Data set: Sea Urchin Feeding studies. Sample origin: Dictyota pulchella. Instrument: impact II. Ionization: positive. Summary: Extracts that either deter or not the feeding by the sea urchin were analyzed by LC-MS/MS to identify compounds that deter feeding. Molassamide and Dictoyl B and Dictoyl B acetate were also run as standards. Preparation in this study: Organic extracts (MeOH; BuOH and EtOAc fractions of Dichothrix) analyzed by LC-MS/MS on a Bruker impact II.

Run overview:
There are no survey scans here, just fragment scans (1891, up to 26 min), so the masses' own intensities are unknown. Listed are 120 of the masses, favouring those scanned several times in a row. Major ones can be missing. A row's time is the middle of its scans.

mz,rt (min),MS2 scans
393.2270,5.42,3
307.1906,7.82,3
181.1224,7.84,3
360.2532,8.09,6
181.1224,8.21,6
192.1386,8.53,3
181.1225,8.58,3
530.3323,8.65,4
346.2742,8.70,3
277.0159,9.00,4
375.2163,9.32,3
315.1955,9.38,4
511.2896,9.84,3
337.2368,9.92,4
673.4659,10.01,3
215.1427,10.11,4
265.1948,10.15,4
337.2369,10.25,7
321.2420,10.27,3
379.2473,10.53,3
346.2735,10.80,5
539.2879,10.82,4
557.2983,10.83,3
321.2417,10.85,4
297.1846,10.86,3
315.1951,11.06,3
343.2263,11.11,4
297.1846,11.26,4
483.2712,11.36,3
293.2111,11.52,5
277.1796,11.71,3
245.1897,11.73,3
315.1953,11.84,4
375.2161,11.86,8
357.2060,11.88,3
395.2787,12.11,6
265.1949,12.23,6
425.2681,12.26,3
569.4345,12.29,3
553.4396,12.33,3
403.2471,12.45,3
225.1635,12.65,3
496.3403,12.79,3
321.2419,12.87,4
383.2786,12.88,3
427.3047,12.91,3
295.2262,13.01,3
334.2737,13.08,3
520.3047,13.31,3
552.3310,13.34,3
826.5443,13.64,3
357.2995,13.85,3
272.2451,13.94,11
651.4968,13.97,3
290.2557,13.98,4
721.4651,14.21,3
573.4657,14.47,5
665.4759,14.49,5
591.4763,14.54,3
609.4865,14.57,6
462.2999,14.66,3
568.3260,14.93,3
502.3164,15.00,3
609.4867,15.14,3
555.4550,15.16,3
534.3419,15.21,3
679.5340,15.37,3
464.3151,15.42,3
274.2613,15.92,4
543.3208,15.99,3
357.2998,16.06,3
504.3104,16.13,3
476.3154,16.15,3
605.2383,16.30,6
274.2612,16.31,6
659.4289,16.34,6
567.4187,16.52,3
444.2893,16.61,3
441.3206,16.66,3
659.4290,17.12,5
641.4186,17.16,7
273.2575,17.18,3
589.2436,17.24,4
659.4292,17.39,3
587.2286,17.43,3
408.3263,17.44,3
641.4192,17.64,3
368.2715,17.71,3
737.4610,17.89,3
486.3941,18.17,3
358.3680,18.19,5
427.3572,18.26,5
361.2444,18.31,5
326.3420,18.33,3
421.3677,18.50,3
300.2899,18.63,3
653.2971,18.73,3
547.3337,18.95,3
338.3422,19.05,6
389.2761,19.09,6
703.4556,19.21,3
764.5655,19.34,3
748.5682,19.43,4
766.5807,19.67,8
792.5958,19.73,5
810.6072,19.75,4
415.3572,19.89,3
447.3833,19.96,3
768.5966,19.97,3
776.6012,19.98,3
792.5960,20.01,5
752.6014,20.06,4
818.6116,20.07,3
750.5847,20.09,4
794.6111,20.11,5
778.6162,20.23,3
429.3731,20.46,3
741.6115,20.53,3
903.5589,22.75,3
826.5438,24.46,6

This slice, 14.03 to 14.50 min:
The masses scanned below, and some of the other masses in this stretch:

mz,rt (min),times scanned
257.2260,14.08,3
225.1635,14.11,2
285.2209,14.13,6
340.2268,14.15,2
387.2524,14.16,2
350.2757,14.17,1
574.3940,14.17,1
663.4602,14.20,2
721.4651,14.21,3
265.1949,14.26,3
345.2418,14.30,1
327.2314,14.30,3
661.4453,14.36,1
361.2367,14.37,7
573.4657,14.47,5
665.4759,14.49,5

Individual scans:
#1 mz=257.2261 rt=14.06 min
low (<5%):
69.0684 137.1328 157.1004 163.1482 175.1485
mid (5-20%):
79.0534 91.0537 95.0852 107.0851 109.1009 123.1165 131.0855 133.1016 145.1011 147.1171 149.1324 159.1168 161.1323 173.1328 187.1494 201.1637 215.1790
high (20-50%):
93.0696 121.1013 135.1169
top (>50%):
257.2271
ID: Composition C19H29+; not identified further.
Peaks: m/z 257.2271 C19H29+ precursor; m/z 215.1790 C16H23+ (loss of C3H6); m/z 201.1637 C15H21+ (loss of C4H8); m/z 175.1485 C13H19+ (loss of C6H10); m/z 163.1482 C12H19+ (loss of C7H10); m/z 161.1323 C12H17+ (loss of C7H12); m/z 149.1324 C11H17+; m/z 137.1328 C10H17+; m/z 123.1165 C9H15+; m/z 109.1009 C8H13+; m/z 107.0851 C8H11+; m/z 95.0852 C7H11+; m/z 93.0696 C7H9+; m/z 91.0537 C7H7+; m/z 79.0534 C6H7+

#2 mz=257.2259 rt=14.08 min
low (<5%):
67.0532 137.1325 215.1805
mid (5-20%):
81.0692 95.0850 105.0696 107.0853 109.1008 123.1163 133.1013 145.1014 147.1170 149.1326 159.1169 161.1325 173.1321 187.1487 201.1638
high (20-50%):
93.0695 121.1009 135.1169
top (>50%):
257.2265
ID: Composition C19H29+; not identified further.
Peaks: m/z 257.2265 C19H29+ precursor; m/z 201.1638 C15H21+ (loss of C4H8); m/z 161.1325 C12H17+ (loss of C7H12); m/z 149.1326 C11H17+; m/z 137.1325 C10H17+; m/z 123.1163 C9H15+; m/z 109.1008 C8H13+; m/z 107.0853 C8H11+; m/z 105.0696 C8H9+; m/z 95.0850 C7H11+; m/z 93.0695 C7H9+; m/z 81.0692 C6H9+; m/z 67.0532 C5H7+

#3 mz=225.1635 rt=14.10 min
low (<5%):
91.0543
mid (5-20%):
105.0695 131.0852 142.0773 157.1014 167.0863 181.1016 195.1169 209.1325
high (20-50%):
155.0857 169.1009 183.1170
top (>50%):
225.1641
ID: Composition C17H21+; not identified further.
Peaks: m/z 225.1641 C17H21+ precursor; m/z 209.1325 C16H17+ (loss of CH4); m/z 195.1169 C15H15+ (loss of C2H6); m/z 181.1016 C14H13+ (loss of C3H8); m/z 155.0857 C12H11+ (loss of C5H10); m/z 142.0773 C11H10+•; m/z 105.0695 C8H9+; m/z 91.0543 C7H7+

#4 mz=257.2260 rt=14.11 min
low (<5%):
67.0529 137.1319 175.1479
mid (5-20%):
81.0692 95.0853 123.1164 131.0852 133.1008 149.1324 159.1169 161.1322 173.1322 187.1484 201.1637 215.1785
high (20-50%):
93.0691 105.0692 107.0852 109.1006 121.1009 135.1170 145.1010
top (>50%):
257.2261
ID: Composition C19H29+; not identified further.
Peaks: m/z 257.2261 C19H29+ precursor; m/z 215.1785 C16H23+ (loss of C3H6); m/z 201.1637 C15H21+ (loss of C4H8); m/z 187.1484 C14H19+ (loss of C5H10); m/z 175.1479 C13H19+ (loss of C6H10); m/z 161.1322 C12H17+ (loss of C7H12); m/z 149.1324 C11H17+; m/z 137.1319 C10H17+; m/z 123.1164 C9H15+; m/z 109.1006 C8H13+; m/z 107.0852 C8H11+; m/z 105.0692 C8H9+; m/z 95.0853 C7H11+; m/z 93.0691 C7H9+; m/z 81.0692 C6H9+

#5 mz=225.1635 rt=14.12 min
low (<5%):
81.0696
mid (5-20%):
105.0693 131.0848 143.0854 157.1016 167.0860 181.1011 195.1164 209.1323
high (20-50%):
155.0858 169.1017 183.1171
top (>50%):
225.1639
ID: Composition C17H21+; not identified further.
Peaks: m/z 225.1639 C17H21+ precursor; m/z 209.1323 C16H17+ (loss of CH4); m/z 195.1164 C15H15+ (loss of C2H6); m/z 181.1011 C14H13+ (loss of C3H8); m/z 167.0860 C13H11+ (loss of C4H10); m/z 155.0858 C12H11+ (loss of C5H10); m/z 143.0854 C11H11+ (loss of C6H10); m/z 105.0693 C8H9+; m/z 81.0696 C6H9+

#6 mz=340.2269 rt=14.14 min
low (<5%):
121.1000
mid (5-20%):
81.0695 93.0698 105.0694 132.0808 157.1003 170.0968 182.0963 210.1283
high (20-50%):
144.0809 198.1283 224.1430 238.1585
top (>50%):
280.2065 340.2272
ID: Composition C22H30NO2+; not identified further.

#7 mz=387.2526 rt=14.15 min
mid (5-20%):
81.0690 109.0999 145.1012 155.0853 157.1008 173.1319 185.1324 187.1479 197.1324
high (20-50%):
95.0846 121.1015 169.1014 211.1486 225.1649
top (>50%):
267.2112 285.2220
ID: Composition C24H35O4+; not identified further.
Peaks: m/z 267.2112 C20H27+; m/z 187.1479 C14H19+; m/z 155.0853 C12H11+; m/z 109.0999 C8H13+; m/z 95.0846 C7H11+; m/z 81.0690 C6H9+

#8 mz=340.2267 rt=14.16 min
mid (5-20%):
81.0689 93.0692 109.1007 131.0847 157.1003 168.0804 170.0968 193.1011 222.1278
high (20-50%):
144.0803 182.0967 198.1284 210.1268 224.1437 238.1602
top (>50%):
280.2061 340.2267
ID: Composition C22H30NO2+; not identified further.
Peaks: m/z 340.2267 C22H30NO2+ precursor; m/z 280.2061 C20H26N+ (loss of C2H4O2); m/z 224.1437 C16H18N+; m/z 222.1278 C16H16N+; m/z 210.1268 C15H16N+; m/z 193.1011 C15H13+; m/z 182.0967 C13H12N+; m/z 170.0968 C12H12N+; m/z 168.0804 C12H10N+; m/z 144.0803 C10H10N+; m/z 109.1007 C8H13+; m/z 93.0692 C7H9+; m/z 81.0689 C6H9+

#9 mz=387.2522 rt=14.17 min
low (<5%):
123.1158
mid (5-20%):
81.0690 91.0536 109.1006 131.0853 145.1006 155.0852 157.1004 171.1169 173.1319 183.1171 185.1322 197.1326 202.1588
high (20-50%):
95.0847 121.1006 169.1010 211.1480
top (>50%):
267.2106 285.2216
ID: Composition C24H35O4+; not identified further.
Peaks: m/z 285.2216 C20H29O+; m/z 267.2106 C20H27+; m/z 155.0852 C12H11+; m/z 109.1006 C8H13+; m/z 95.0847 C7H11+; m/z 91.0536 C7H7+; m/z 81.0690 C6H9+

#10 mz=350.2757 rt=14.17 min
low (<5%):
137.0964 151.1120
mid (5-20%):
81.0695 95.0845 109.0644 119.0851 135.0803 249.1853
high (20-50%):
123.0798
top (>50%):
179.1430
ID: Small ions: 135.0803 C9H11O+, 119.0851 C9H11+, 109.0644 C7H9O+, 95.0845 C7H11+, 81.0695 C6H9+.

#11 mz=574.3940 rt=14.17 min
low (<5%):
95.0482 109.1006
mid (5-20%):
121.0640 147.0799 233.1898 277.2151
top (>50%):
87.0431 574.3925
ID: [M+NH4]+ of C30H52O9; best candidate, uncertain: CCCCCCCCc1ccc(OCCOCCOCCOCCOCCOCCOCCOC(C)=O)cc1.
Peaks: m/z 574.3925 C30H56NO9+ precursor; m/z 277.2151 C18H29O2+; m/z 233.1898 C16H25O+; m/z 147.0799 C10H11O+; m/z 121.0640 C8H9O+; m/z 87.0431 C4H7O2+
Chance of each structure for C30H52O9 [M+NH4]+: CCCCCCCCc1ccc(OCCOCCOCCOCCOCCOCCOCCOC(C)=O)cc1 (0.57); none of these (0.43)

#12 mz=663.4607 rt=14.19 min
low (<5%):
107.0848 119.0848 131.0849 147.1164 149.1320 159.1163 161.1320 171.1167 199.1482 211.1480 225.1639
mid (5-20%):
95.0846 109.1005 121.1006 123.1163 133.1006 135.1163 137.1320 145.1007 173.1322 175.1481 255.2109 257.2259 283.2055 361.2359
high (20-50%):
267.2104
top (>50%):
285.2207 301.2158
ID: Ion formula probably C42H63O6+.
Peaks: m/z 361.2359 C22H33O4+; m/z 301.2158 C20H29O2+; m/z 285.2207 C20H29O+; m/z 283.2055 C20H27O+; m/z 267.2104 C20H27+; m/z 257.2259 C19H29+; m/z 255.2109 C19H27+; m/z 225.1639 C17H21+; m/z 175.1481 C13H19+; m/z 149.1320 C11H17+; m/z 137.1320 C10H17+; m/z 123.1163 C9H15+; m/z 119.0848 C9H11+; m/z 109.1005 C8H13+; m/z 95.0846 C7H11+

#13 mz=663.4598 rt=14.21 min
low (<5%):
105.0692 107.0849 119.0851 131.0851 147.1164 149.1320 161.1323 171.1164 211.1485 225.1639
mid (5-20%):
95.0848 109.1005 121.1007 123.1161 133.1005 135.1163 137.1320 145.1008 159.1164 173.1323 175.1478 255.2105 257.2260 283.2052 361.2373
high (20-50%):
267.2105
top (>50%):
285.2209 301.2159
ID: Ion formula probably C42H63O6+.
Peaks: m/z 361.2373 C22H33O4+; m/z 301.2159 C20H29O2+; m/z 285.2209 C20H29O+; m/z 283.2052 C20H27O+; m/z 267.2105 C20H27+; m/z 257.2260 C19H29+; m/z 255.2105 C19H27+; m/z 225.1639 C17H21+; m/z 175.1478 C13H19+; m/z 161.1323 C12H17+; m/z 149.1320 C11H17+; m/z 137.1320 C10H17+; m/z 123.1161 C9H15+; m/z 119.0851 C9H11+; m/z 109.1005 C8H13+; m/z 95.0848 C7H11+

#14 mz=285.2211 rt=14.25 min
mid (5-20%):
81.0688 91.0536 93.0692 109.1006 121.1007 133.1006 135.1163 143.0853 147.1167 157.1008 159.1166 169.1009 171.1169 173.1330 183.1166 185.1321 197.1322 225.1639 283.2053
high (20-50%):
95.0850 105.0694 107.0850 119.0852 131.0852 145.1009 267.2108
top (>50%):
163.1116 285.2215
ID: Composition C20H29O+; not identified further.
Peaks: m/z 285.2215 C20H29O+ precursor; m/z 267.2108 C20H27+ (loss of H2O); m/z 225.1639 C17H21+ (loss of C3H8O); m/z 163.1116 C11H15O+; m/z 143.0853 C11H11+; m/z 119.0852 C9H11+; m/z 109.1006 C8H13+; m/z 107.0850 C8H11+; m/z 105.0694 C8H9+; m/z 95.0850 C7H11+; m/z 93.0692 C7H9+; m/z 91.0536 C7H7+; m/z 81.0688 C6H9+

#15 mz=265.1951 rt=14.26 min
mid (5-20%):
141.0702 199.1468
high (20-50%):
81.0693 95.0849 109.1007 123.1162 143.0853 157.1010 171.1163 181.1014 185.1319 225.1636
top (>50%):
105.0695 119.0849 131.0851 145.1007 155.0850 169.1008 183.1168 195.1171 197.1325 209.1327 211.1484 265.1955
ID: Composition C20H25+; not identified further.
Peaks: m/z 265.1955 C20H25+ precursor; m/z 225.1636 C17H21+ (loss of C3H4); m/z 209.1327 C16H17+ (loss of C4H8); m/z 199.1468 C15H19+ (loss of C5H6); m/z 195.1171 C15H15+ (loss of C5H10); m/z 181.1014 C14H13+ (loss of C6H12); m/z 155.0850 C12H11+; m/z 143.0853 C11H11+; m/z 141.0702 C11H9+; m/z 123.1162 C9H15+; m/z 119.0849 C9H11+; m/z 109.1007 C8H13+; m/z 105.0695 C8H9+; m/z 95.0849 C7H11+; m/z 81.0693 C6H9+

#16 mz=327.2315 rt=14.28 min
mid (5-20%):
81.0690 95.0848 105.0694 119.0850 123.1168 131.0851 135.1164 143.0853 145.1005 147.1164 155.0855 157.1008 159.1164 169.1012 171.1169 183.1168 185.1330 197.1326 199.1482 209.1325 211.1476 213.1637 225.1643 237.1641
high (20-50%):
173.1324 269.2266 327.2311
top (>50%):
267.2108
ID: Composition C22H31O2+; not identified further.
Peaks: m/z 327.2311 C22H31O2+ precursor; m/z 269.2266 C20H29+ (loss of C2H2O2); m/z 267.2108 C20H27+ (loss of C2H4O2); m/z 237.1641 C18H21+ (loss of C4H10O2); m/z 213.1637 C16H21+; m/z 209.1325 C16H17+; m/z 199.1482 C15H19+; m/z 155.0855 C12H11+; m/z 143.0853 C11H11+; m/z 123.1168 C9H15+; m/z 119.0850 C9H11+; m/z 105.0694 C8H9+; m/z 95.0848 C7H11+; m/z 81.0690 C6H9+

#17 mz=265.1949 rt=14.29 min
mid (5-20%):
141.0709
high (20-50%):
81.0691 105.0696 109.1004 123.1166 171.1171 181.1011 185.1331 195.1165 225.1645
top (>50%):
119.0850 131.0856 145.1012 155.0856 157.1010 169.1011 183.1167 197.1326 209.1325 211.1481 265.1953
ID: Composition C20H25+; not identified further.
Peaks: m/z 265.1953 C20H25+ precursor; m/z 209.1325 C16H17+ (loss of C4H8); m/z 195.1165 C15H15+ (loss of C5H10); m/z 181.1011 C14H13+ (loss of C6H12); m/z 155.0856 C12H11+; m/z 123.1166 C9H15+; m/z 119.0850 C9H11+; m/z 109.1004 C8H13+; m/z 105.0696 C8H9+; m/z 81.0691 C6H9+

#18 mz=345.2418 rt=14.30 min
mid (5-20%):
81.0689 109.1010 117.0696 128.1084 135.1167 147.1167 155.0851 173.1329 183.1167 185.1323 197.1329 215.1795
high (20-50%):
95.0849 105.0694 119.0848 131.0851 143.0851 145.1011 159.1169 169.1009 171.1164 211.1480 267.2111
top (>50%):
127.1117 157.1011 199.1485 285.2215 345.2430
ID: Composition C22H33O3+; not identified further.
Peaks: m/z 345.2430 C22H33O3+ precursor; m/z 285.2215 C20H29O+ (loss of C2H4O2); m/z 267.2111 C20H27+ (loss of C2H6O3); m/z 215.1795 C16H23+; m/z 199.1485 C15H19+; m/z 155.0851 C12H11+; m/z 143.0851 C11H11+; m/z 127.1117 C8H15O+; m/z 119.0848 C9H11+; m/z 117.0696 C9H9+; m/z 109.1010 C8H13+; m/z 105.0694 C8H9+; m/z 95.0849 C7H11+; m/z 81.0689 C6H9+

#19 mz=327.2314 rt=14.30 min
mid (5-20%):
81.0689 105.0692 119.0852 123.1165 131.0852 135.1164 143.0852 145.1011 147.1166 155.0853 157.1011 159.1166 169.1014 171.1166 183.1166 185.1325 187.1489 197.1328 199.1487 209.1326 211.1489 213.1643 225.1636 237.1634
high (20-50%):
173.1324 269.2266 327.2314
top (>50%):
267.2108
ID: Composition C22H31O2+; not identified further.
Peaks: m/z 327.2314 C22H31O2+ precursor; m/z 269.2266 C20H29+ (loss of C2H2O2); m/z 267.2108 C20H27+ (loss of C2H4O2); m/z 237.1634 C18H21+ (loss of C4H10O2); m/z 225.1636 C17H21+; m/z 209.1326 C16H17+; m/z 155.0853 C12H11+; m/z 143.0852 C11H11+; m/z 123.1165 C9H15+; m/z 119.0852 C9H11+; m/z 105.0692 C8H9+; m/z 81.0689 C6H9+

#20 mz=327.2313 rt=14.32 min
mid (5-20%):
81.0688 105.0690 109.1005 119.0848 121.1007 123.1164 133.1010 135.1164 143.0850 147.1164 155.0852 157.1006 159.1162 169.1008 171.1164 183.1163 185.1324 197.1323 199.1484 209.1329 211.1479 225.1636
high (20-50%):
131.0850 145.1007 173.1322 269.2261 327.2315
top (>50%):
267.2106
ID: Composition C22H31O2+; not identified further.
Peaks: m/z 327.2315 C22H31O2+ precursor; m/z 269.2261 C20H29+ (loss of C2H2O2); m/z 267.2106 C20H27+ (loss of C2H4O2); m/z 225.1636 C17H21+; m/z 199.1484 C15H19+; m/z 155.0852 C12H11+; m/z 143.0850 C11H11+; m/z 123.1164 C9H15+; m/z 119.0848 C9H11+; m/z 109.1005 C8H13+; m/z 105.0690 C8H9+; m/z 81.0688 C6H9+

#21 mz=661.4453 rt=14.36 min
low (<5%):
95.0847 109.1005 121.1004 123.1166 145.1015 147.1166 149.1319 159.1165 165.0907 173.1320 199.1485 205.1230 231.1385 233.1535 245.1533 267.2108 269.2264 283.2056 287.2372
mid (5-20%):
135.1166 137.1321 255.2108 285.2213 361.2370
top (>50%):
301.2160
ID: Ion formula probably C42H61O6+.
Peaks: m/z 361.2370 C22H33O4+; m/z 301.2160 C20H29O2+; m/z 287.2372 C20H31O+; m/z 285.2213 C20H29O+; m/z 269.2264 C20H29+; m/z 267.2108 C20H27+; m/z 255.2108 C19H27+; m/z 137.1321 C10H17+; m/z 109.1005 C8H13+; m/z 95.0847 C7H11+

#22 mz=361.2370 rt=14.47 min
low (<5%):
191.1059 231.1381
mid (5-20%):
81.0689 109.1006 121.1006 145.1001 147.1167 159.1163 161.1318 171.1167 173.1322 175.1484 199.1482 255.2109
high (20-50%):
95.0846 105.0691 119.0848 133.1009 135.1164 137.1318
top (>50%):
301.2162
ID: Composition C22H33O4+; not identified further.
Peaks: m/z 301.2162 C20H29O2+ (loss of C2H4O2); m/z 255.2109 C19H27+; m/z 231.1381 C15H19O2+; m/z 199.1482 C15H19+; m/z 191.1059 C12H15O2+; m/z 175.1484 C13H19+; m/z 161.1318 C12H17+; m/z 137.1318 C10H17+; m/z 119.0848 C9H11+; m/z 109.1006 C8H13+; m/z 105.0691 C8H9+; m/z 95.0846 C7H11+; m/z 81.0689 C6H9+

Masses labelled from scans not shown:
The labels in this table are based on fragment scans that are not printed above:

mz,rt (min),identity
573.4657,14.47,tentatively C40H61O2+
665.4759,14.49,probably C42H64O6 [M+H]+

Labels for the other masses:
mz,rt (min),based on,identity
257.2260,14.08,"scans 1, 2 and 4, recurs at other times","C19H29+ (perhaps background, or a peak's tail)"
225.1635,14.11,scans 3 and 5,C17H21+
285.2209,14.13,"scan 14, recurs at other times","C20H29O+ (perhaps background, or a peak's tail)"
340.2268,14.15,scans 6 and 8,probably C22H30NO2+
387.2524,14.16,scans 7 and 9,C24H35O4+
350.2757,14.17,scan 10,no label
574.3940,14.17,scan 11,"tentatively CCCCCCCCc1ccc(OCCOCCOCCOCCOCCOCCOCCOC(C)=O)cc1, C30H52O9 [M+NH4]+, usually a lab contaminant"
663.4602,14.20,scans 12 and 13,tentatively C42H63O6+
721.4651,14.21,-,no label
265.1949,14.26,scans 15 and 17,C20H25+
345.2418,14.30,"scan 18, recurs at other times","C22H33O3+ (perhaps background, or a peak's tail)"
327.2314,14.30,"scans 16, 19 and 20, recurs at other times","C22H31O2+ (perhaps background, or a peak's tail)"
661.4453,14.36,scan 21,tentatively C42H61O6+
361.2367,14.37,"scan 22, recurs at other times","C22H33O4+ (perhaps background, or a peak's tail)"